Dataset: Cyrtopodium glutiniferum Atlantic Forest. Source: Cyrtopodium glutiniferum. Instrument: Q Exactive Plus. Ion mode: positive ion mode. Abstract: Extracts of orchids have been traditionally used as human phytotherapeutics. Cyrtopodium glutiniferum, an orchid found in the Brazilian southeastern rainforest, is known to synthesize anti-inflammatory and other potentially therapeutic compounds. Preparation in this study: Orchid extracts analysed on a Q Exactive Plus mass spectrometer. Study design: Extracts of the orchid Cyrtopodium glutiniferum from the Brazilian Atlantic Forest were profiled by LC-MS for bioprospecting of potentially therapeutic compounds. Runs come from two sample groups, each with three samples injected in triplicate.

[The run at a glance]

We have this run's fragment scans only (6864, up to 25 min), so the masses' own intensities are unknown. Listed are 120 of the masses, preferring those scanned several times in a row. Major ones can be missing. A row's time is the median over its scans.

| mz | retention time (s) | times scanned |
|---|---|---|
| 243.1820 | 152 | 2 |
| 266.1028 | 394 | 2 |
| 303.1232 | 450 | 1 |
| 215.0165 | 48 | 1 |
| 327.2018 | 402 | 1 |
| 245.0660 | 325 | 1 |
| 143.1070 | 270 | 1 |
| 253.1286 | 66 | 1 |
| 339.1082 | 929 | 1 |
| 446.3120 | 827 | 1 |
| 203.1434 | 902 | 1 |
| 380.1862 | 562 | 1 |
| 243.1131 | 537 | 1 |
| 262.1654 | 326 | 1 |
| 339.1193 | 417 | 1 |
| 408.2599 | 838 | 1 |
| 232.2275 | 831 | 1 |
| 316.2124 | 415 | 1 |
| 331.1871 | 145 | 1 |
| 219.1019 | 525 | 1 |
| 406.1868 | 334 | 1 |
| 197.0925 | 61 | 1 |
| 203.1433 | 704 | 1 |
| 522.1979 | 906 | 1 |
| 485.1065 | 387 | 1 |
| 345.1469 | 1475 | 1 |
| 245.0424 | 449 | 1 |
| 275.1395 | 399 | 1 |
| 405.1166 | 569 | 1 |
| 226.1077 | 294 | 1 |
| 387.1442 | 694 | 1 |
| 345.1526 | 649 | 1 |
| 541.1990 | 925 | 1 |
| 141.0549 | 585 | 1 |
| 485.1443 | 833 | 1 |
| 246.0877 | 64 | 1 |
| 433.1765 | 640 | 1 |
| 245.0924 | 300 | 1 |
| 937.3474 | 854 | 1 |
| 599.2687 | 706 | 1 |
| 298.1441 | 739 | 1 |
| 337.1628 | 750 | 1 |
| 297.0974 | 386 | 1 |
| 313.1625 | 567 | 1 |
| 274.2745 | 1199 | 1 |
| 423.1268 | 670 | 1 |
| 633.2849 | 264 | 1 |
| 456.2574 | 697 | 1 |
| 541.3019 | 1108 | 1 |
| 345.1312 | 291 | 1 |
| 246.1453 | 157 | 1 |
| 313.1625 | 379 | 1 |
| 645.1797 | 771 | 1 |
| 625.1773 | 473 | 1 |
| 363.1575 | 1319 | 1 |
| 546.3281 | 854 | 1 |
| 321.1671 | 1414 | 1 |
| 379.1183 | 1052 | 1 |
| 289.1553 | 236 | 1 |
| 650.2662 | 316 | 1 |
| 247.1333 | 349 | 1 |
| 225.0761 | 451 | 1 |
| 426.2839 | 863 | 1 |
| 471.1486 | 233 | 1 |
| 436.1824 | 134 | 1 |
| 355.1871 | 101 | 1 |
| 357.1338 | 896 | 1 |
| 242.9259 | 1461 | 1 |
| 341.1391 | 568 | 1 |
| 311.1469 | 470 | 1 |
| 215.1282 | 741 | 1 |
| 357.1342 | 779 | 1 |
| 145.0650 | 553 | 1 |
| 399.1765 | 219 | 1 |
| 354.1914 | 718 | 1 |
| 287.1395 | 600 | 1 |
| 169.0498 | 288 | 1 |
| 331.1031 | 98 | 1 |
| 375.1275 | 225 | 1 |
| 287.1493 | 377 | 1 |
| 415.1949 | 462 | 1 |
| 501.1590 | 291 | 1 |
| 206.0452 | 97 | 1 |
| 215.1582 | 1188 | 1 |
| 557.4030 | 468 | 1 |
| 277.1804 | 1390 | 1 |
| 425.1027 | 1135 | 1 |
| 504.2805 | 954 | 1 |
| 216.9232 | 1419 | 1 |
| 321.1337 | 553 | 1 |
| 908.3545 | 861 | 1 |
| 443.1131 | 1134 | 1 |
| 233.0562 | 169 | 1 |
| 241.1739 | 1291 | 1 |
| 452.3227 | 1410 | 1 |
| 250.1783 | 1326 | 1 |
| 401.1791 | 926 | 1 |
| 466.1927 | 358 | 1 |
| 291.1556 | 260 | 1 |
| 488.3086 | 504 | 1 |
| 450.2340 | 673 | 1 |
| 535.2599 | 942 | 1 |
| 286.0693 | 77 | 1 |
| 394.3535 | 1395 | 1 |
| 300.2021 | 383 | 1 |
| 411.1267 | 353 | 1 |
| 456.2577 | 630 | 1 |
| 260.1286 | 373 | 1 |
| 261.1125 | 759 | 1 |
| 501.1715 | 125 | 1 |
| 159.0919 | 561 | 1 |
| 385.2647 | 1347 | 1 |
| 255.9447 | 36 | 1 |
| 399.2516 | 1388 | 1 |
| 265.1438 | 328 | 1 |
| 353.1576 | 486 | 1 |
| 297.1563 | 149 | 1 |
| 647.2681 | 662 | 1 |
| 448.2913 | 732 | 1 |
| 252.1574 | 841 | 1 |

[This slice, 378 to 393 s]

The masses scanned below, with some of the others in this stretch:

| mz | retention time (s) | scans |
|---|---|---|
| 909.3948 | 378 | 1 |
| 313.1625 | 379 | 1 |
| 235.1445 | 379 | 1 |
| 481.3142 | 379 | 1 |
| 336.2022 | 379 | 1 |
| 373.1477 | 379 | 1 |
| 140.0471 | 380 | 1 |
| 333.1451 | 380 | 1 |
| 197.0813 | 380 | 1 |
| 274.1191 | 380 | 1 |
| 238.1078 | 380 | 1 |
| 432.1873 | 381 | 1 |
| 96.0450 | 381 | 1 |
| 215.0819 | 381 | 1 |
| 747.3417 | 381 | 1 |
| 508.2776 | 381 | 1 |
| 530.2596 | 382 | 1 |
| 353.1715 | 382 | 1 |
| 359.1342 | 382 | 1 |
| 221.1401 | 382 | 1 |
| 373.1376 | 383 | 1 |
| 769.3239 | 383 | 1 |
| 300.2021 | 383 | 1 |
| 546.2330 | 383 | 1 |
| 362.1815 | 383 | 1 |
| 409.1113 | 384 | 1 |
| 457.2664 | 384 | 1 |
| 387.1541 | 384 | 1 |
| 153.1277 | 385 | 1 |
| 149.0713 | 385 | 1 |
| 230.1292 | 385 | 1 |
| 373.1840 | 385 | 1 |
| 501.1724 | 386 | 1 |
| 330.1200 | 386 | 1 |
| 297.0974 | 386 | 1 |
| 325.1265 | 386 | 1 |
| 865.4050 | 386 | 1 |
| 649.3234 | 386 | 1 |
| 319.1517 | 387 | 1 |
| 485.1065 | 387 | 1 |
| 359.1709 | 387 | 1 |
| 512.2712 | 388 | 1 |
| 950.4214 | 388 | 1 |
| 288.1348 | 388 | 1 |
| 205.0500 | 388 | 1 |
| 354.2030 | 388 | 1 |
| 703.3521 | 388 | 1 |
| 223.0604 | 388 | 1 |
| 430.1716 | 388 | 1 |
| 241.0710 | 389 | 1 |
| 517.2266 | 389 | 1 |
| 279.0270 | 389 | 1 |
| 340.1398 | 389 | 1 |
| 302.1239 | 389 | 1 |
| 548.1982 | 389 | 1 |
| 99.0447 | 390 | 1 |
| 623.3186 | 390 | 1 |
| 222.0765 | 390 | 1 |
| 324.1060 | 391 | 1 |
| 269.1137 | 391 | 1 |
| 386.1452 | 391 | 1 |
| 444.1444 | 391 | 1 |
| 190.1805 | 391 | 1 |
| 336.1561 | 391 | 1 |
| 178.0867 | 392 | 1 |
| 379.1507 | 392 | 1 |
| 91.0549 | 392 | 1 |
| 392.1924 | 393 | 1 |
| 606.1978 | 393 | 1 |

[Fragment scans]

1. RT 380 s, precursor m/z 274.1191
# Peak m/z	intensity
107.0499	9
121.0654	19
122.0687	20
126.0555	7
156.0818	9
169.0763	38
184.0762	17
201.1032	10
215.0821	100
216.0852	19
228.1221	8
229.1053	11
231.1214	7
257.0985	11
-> Ion formula probably C14H16N3O3+. Another ion of the same compound would help confirm this.

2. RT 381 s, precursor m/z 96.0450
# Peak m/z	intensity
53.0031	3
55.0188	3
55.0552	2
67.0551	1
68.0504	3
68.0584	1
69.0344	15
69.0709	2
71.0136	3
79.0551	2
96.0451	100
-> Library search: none. No confident formula. Losses from the precursor: HCN to 69.0344, CO to 68.0504.

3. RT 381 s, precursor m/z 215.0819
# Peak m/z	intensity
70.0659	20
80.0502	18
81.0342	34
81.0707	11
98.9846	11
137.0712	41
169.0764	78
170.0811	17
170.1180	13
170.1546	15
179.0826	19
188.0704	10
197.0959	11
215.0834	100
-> Fragment formulas: 169.0764 C11H9N2+, 81.0342 C5H5O+. Ion formula probably C12H11N2O2+.

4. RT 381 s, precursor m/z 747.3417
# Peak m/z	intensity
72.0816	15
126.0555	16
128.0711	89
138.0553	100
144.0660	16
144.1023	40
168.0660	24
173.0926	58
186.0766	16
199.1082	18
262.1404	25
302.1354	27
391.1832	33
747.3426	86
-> Ion C31H51N6O15+, likely [M+H]+ of C31H50N6O15; structure open.

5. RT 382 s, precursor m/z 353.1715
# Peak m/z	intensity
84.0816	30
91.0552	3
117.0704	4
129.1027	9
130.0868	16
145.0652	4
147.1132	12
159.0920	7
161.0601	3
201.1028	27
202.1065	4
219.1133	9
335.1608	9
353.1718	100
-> Ion C17H25N2O6+, likely [M+H]+ of C17H24N2O6; structure open. Class: Carboxylic acids and derivatives. This scan alone may not settle the call.

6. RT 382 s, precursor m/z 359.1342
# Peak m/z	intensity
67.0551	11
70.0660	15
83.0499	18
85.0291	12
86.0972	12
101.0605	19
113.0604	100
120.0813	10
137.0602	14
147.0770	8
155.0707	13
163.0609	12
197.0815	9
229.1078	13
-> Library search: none. No confident formula. Fragments with one fitting formula: 155.0707 C8H11O3+, 113.0604 C6H9O2+, 101.0605 C5H9O2+, 86.0972 C5H12N+, 83.0499 C5H7O+.

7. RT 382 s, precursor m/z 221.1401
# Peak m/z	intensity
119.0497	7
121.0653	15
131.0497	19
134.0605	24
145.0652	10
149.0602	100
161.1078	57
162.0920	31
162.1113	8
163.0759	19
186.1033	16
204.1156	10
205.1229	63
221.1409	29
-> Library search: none. No confident formula. Losses from the precursor: H2O + NH3 to 186.1033. Fragments with one fitting formula: 161.1078 C10H13N2+, 134.0605 C8H8NO+.

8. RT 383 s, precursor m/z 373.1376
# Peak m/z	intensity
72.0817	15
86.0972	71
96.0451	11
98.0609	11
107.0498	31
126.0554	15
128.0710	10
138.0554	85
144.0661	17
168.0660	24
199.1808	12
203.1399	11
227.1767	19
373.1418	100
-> Ion formula probably C17H22N2NaO6+. Another ion of the same compound would help confirm this.

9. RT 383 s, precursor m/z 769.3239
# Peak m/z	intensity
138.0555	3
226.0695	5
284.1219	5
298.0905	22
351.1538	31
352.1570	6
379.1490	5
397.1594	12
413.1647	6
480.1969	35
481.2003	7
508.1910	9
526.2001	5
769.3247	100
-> Elutes with scan 4, and the two masses fit one molecule, C31H50N6O15, as [M+H]+ there and [M+Na]+ here. That would make the ion C31H50N6NaO15+.

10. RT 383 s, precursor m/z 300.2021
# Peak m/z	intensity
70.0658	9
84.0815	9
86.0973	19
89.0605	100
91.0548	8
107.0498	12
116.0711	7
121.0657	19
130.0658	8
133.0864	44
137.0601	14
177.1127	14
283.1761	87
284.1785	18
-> Peaks explained: 283.1761 C12H27O7+, 89.0605 C4H9O2+. [M+NH4]+ of C12H26O7, probably Hexaethylene glycol, OCCOCCOCCOCCOCCOCCO. Class: Organooxygen compounds.
Possible structures for C12H26O7 [M+NH4]+ (probability):
Hexaethylene glycol, OCCOCCOCCOCCOCCOCCO 0.79
not listed 0.21

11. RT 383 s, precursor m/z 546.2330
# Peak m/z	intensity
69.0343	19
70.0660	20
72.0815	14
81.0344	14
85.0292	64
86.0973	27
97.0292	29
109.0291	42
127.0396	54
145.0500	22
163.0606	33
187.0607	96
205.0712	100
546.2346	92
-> Ion C24H37KN5O7+, likely [M+K]+ of C24H37N5O7; structure open. Class: Polypeptides. Another ion of the same compound would help confirm this.

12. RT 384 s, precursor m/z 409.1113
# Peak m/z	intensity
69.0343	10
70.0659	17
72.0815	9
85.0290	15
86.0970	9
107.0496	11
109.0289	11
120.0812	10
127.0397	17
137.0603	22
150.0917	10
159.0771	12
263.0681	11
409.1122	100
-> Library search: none. Formula candidates: C15H17N6O8+ 0.31. Fragments with one fitting formula: 159.0771 C6H11N2O3+, 137.0603 C8H9O2+, 127.0397 C6H7O3+, 85.0290 C4H5O2+, 70.0659 C4H8N+. Often a marker: 70.0659 (proline immonium); isomers are possible.

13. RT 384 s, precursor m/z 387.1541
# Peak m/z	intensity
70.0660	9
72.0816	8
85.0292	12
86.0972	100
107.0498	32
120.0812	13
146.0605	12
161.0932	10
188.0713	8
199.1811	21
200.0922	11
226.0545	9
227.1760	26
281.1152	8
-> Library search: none. No confident formula. Fragments with one fitting formula: 146.0605 C9H8NO+, 120.0812 C8H10N+, 107.0498 C7H7O+, 86.0972 C5H12N+, 85.0292 C4H5O2+. Often a marker: 86.0972 (leucine or isoleucine immonium); isomers are possible.

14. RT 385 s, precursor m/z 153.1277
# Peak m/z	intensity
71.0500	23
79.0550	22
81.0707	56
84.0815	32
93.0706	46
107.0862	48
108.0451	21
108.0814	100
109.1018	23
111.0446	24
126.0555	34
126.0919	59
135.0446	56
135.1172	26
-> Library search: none. No confident formula. Losses from the precursor: H2O to 135.1172, C2H6O to 107.0862. Fragments with one fitting formula: 108.0814 C7H10N+, 107.0862 C8H11+, 93.0706 C7H9+, 84.0815 C5H10N+, 81.0707 C6H9+. Often a marker: 84.0815 (lysine or pipecolate immonium); isomers are possible.

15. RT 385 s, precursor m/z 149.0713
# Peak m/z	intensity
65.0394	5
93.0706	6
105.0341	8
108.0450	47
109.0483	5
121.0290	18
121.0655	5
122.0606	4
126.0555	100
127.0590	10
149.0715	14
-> Ion formula probably C8H9N2O+.

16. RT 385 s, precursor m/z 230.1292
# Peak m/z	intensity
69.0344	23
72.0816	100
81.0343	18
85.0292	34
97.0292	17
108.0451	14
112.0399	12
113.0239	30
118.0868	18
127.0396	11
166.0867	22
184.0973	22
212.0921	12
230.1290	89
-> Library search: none. No confident formula. Fragments with one fitting formula: 108.0451 C6H6NO+, 81.0343 C5H5O+, 72.0816 C4H10N+.

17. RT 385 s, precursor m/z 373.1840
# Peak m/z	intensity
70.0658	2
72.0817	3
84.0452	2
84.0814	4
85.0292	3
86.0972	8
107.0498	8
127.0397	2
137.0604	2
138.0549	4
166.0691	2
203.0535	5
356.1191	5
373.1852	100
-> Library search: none. No confident formula. Fragments with one fitting formula: 107.0498 C7H7O+, 86.0972 C5H12N+, 85.0292 C4H5O2+, 84.0814 C5H10N+, 84.0452 C4H6NO+. Often a marker: 86.0972 (leucine or isoleucine immonium), 84.0814 (lysine or pipecolate immonium), 84.0452 (glutamate or glutamine fragment); isomers are possible.

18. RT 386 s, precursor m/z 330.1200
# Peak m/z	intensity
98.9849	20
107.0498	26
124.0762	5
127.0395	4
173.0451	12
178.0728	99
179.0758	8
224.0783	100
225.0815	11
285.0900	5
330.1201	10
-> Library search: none. Formula candidates: C15H24NO3S2+ 0.09. Fragments with one fitting formula: 173.0451 C7H9O5+, 107.0498 C7H7O+.

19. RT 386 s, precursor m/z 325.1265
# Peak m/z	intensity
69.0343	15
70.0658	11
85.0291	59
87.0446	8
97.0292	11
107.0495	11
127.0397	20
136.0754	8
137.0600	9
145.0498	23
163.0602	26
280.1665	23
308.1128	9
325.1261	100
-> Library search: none. No confident formula. Fragments with one fitting formula: 127.0397 C6H7O3+, 107.0495 C7H7O+, 97.0292 C5H5O2+, 85.0291 C4H5O2+, 69.0343 C4H5O+.

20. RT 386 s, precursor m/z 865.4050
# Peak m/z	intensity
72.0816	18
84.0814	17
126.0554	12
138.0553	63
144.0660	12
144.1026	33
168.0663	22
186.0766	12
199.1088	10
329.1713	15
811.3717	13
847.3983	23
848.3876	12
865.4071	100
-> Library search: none. No confident formula. Losses from the precursor: H2O to 847.3983. Fragments with one fitting formula: 168.0663 C8H10NO3+, 144.1026 C7H14NO2+, 138.0553 C7H8NO2+, 84.0814 C5H10N+, 72.0816 C4H10N+. Often a marker: 84.0814 (lysine or pipecolate immonium); isomers are possible.

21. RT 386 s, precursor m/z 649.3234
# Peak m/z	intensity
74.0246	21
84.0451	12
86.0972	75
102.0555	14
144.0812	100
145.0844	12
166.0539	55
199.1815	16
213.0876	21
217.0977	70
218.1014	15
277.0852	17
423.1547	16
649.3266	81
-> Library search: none. No confident formula. Fragments with one fitting formula: 144.0812 C10H10N+, 102.0555 C4H8NO2+, 86.0972 C5H12N+, 84.0451 C4H6NO+. Often a marker: 86.0972 (leucine or isoleucine immonium); isomers are possible.

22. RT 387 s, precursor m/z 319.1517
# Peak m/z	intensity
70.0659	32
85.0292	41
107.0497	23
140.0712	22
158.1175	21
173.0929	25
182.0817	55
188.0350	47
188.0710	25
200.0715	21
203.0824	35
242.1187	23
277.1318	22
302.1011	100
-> Ion formula probably C13H23N2O7+. This scan alone may not settle the call.

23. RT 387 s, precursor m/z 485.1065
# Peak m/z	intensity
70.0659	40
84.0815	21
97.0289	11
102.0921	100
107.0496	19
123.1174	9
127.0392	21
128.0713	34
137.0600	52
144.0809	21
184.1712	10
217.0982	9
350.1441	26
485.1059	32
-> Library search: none. No confident formula. Fragments with one fitting formula: 128.0713 C6H10NO2+, 127.0392 C6H7O3+, 102.0921 C5H12NO+, 84.0815 C5H10N+, 70.0659 C4H8N+. Often a marker: 84.0815 (lysine or pipecolate immonium), 70.0659 (proline immonium); isomers are possible.

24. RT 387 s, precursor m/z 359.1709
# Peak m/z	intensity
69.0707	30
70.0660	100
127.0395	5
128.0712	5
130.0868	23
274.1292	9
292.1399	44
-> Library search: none. No confident formula. Fragments with one fitting formula: 130.0868 C6H12NO2+, 128.0712 C6H10NO2+.

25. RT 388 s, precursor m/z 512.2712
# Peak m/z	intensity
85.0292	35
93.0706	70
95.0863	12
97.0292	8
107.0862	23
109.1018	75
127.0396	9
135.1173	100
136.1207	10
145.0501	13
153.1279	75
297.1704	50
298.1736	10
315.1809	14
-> Peaks explained: 153.1279 C10H17O+, 135.1173 C10H15+. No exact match. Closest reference: 2-(hydroxymethyl)-6-[4-(hydroxymethyl)-1-propan-2-ylcyclohex-3-en-1-yl]oxyoxane-3,4,5-triol, CC(C)C1(OC2OC(CO)C(O)C(O)C2O)CC=C(CO)CC1 ([M+NH4]+ 350.2173), shifted by +162.0528 (+C6H10O5). So [M+NH4]+ of C22H38O12. Treat the relationship as a lead only.

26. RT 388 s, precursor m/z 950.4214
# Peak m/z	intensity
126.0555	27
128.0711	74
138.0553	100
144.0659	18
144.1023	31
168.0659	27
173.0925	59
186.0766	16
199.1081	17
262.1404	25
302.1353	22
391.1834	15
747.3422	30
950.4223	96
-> Fragment formulas: 138.0553 C7H8NO2+, 128.0711 C6H10NO2+. Ion C39H64N7O20+, likely [M+H]+ of C39H63N7O20; structure open. Class: Carboxylic acids and derivatives.
Possible structures for C39H63N7O20 [M+H]+ (probability):
Cymbidine A, CC(=O)NC1C(OC2C3COC(O3)C(NC(C)=O)C2OC(C)C(=O)NC(C(=O)NC(CCC(=O)NC(CCCC(N)C(=O)O)C(=O)NC(C)C(=O)O)C(=O)O)C(C)C)OC(CO)C(O)C1O 0.54
not listed 0.46

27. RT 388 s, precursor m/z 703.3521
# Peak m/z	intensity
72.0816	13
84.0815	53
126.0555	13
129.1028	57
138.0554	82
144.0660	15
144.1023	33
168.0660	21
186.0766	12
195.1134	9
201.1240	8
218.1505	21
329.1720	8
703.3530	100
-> Ion formula probably C30H51N6O13+.

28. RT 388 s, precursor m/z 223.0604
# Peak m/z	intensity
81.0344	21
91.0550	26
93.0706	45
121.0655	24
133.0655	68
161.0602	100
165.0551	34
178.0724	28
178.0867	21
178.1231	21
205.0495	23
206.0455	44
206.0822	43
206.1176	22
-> Ion C11H11O5+, likely [M+H]+ of C11H10O5; structure open.

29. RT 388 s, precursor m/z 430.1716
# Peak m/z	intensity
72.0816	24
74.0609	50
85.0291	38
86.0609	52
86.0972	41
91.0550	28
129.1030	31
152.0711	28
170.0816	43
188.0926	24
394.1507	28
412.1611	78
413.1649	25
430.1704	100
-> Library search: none. No confident formula. Losses from the precursor: 2 H2O to 394.1507. Fragments with one fitting formula: 170.0816 C8H12NO3+, 86.0972 C5H12N+, 86.0609 C4H8NO+, 85.0291 C4H5O2+, 74.0609 C3H8NO+. Often a marker: 86.0972 (leucine or isoleucine immonium); isomers are possible.

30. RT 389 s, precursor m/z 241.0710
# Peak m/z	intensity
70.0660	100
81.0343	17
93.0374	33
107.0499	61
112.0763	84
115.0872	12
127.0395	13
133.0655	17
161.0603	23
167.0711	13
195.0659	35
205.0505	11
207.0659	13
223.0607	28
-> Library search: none. No confident formula. Losses from the precursor: H2O to 223.0607, 2 H2O to 205.0505, CH2O2 to 195.0659, C2H2O3 to 167.0711. Fragments with one fitting formula: 167.0711 C9H11O3+, 127.0395 C6H7O3+, 107.0499 C7H7O+, 81.0343 C5H5O+.

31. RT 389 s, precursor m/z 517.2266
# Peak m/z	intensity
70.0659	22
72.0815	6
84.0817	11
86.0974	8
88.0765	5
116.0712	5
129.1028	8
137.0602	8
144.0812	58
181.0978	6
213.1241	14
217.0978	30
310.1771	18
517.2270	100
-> Comes out with scan 25, and together they fit one molecule, C22H38O12, as [M+NH4]+ there and [M+Na]+ here. Without that clue: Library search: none. No confident formula. Fragments with one fitting formula: 144.0812 C10H10N+, 129.1028 C6H13N2O+, 84.0817 C5H10N+, 72.0815 C4H10N+, 70.0659 C4H8N+. Often a marker: 84.0817 (lysine or pipecolate immonium), 70.0659 (proline immonium); isomers are possible.

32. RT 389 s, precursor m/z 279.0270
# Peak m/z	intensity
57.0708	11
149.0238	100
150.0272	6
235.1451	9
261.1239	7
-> Fragment formulas: 149.0238 C8H5O3+, 57.0708 C4H9+. Ion C11H12KO6+, likely [M+K]+ of C11H12O6; structure open. Class: Benzene and substituted derivatives.
Possible structures for C11H12O6 [M+K]+ (probability):
2-(1,3-dihydroxypropan-2-yloxycarbonyl)benzoic acid, O=C(O)c1ccccc1C(=O)OC(CO)CO 0.14
2-(2,3-dihydroxypropoxycarbonyl)benzoic acid, O=C(O)c1ccccc1C(=O)OCC(O)CO 0.05
4-(2,3-dihydroxypropoxycarbonyl)benzoic acid, O=C(O)c1ccc(C(=O)OCC(O)CO)cc1 0.04
not listed 0.77

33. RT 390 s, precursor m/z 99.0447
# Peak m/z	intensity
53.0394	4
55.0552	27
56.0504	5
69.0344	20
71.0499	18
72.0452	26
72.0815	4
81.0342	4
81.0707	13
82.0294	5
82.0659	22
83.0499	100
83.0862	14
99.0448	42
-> Ion C5H7O2+, likely [M+H]+ of C5H6O2; structure open.

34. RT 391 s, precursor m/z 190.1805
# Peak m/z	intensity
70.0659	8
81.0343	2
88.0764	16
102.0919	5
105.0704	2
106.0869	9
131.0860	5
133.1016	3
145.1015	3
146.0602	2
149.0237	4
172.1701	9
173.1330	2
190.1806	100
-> Ion formula C10H24NO2+; adduct and structure open.

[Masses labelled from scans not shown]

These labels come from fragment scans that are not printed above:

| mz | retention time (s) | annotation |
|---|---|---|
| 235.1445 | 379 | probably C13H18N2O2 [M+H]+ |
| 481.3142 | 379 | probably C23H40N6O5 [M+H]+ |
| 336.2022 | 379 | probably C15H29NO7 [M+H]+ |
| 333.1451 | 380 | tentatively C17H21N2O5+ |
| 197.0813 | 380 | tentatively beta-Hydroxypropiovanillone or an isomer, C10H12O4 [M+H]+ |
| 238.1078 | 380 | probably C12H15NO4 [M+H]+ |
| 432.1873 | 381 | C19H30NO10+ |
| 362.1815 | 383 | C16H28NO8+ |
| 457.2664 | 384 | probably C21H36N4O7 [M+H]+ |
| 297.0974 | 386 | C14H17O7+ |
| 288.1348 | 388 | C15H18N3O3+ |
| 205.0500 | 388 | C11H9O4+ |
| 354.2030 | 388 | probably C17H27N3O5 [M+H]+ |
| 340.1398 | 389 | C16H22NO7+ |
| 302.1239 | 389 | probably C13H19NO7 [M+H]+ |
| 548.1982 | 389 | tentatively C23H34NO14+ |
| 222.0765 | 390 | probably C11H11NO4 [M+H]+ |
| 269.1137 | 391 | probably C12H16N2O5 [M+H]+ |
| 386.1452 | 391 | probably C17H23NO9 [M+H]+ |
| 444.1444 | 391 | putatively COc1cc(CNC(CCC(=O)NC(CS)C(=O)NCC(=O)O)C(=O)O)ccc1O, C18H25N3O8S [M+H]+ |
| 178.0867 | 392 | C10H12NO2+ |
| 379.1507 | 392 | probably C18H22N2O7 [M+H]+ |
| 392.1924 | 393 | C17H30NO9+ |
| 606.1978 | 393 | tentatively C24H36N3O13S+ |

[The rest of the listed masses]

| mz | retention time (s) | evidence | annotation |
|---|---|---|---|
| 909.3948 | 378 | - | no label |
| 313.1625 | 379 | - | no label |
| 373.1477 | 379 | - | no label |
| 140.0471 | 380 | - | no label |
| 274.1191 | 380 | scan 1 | tentatively C14H16N3O3+ |
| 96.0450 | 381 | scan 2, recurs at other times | no label (perhaps background, or a peak's tail) |
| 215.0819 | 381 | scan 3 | tentatively C12H11N2O2+ |
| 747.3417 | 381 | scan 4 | probably C31H50N6O15 [M+H]+ |
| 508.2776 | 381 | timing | probably [M+H]+ of the molecule that gives 546.2330 (C24H37N5O7) |
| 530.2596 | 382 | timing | probably [M+Na]+ of the molecule that gives 546.2330 (C24H37N5O7) |
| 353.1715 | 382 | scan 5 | probably C17H24N2O6 [M+H]+ |
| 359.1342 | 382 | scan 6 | no label |
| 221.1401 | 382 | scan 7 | no label |
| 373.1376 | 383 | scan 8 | tentatively C17H22N2NaO6+ |
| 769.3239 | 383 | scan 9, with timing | probably [M+Na]+ of the molecule that gives 747.3417 (C31H50N6O15) |
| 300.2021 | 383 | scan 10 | likely Hexaethylene glycol, C12H26O7 [M+NH4]+, usually a lab contaminant |
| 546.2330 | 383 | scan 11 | probably C24H37N5O7 [M+K]+ |
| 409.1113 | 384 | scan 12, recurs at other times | no label (perhaps background, or a peak's tail) |
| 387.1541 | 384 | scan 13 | no label |
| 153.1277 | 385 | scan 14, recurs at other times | no label (perhaps background, or a peak's tail) |
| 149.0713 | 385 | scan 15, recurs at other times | tentatively C8H9N2O+ (perhaps background, or a peak's tail) |
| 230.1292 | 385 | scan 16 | no label |
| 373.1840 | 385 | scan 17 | no label |
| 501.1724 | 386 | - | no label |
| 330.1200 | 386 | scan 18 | no label |
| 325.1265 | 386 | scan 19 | no label |
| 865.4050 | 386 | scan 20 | no label |
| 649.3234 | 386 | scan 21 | no label |
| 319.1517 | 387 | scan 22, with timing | probably [M+NH4]+ of the molecule that gives 302.1239 (C13H19NO7) |
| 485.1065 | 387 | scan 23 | no label |
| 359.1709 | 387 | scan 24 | no label |
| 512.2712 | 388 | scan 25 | probably C22H38O12 [M+NH4]+ |
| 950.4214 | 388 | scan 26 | probably C39H63N7O20 [M+H]+ |
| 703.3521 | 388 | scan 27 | tentatively C30H51N6O13+ |
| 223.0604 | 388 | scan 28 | probably C11H10O5 [M+H]+ |
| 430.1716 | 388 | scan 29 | no label |
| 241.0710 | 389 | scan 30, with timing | probably [M+H]+ of the molecule that gives 279.0270 (C11H12O6) |
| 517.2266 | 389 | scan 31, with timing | probably [M+Na]+ of the molecule that gives 512.2712 (C22H38O12) |
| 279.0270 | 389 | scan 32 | probably C11H12O6 [M+K]+ |
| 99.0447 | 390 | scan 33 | probably C5H6O2 [M+H]+ |
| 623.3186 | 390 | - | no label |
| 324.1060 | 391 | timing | probably [M+Na]+ of the molecule that gives 302.1239 (C13H19NO7) |
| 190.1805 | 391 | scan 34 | C10H24NO2+ |
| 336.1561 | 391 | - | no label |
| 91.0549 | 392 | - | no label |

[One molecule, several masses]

- At 381 s, 2 masses probably come from one molecule, C31H50N6O15: 747.3417 [M+H]+ and 769.3239 [M+Na]+.
- At 383 s, 3 masses probably come from one molecule, C24H37N5O7: 546.2330 [M+K]+, 508.2776 [M+H]+ and 530.2596 [M+Na]+.
- At 388 s, 2 masses probably come from one molecule, C22H38O12: 512.2712 [M+NH4]+ and 517.2266 [M+Na]+.
- At 389 s, 2 masses probably come from one molecule, C11H12O6: 279.0270 [M+K]+ and 241.0710 [M+H]+.
- At 389 s, 3 masses probably come from one molecule, C13H19NO7: 302.1239 [M+H]+, 324.1060 [M+Na]+ and 319.1517 [M+NH4]+.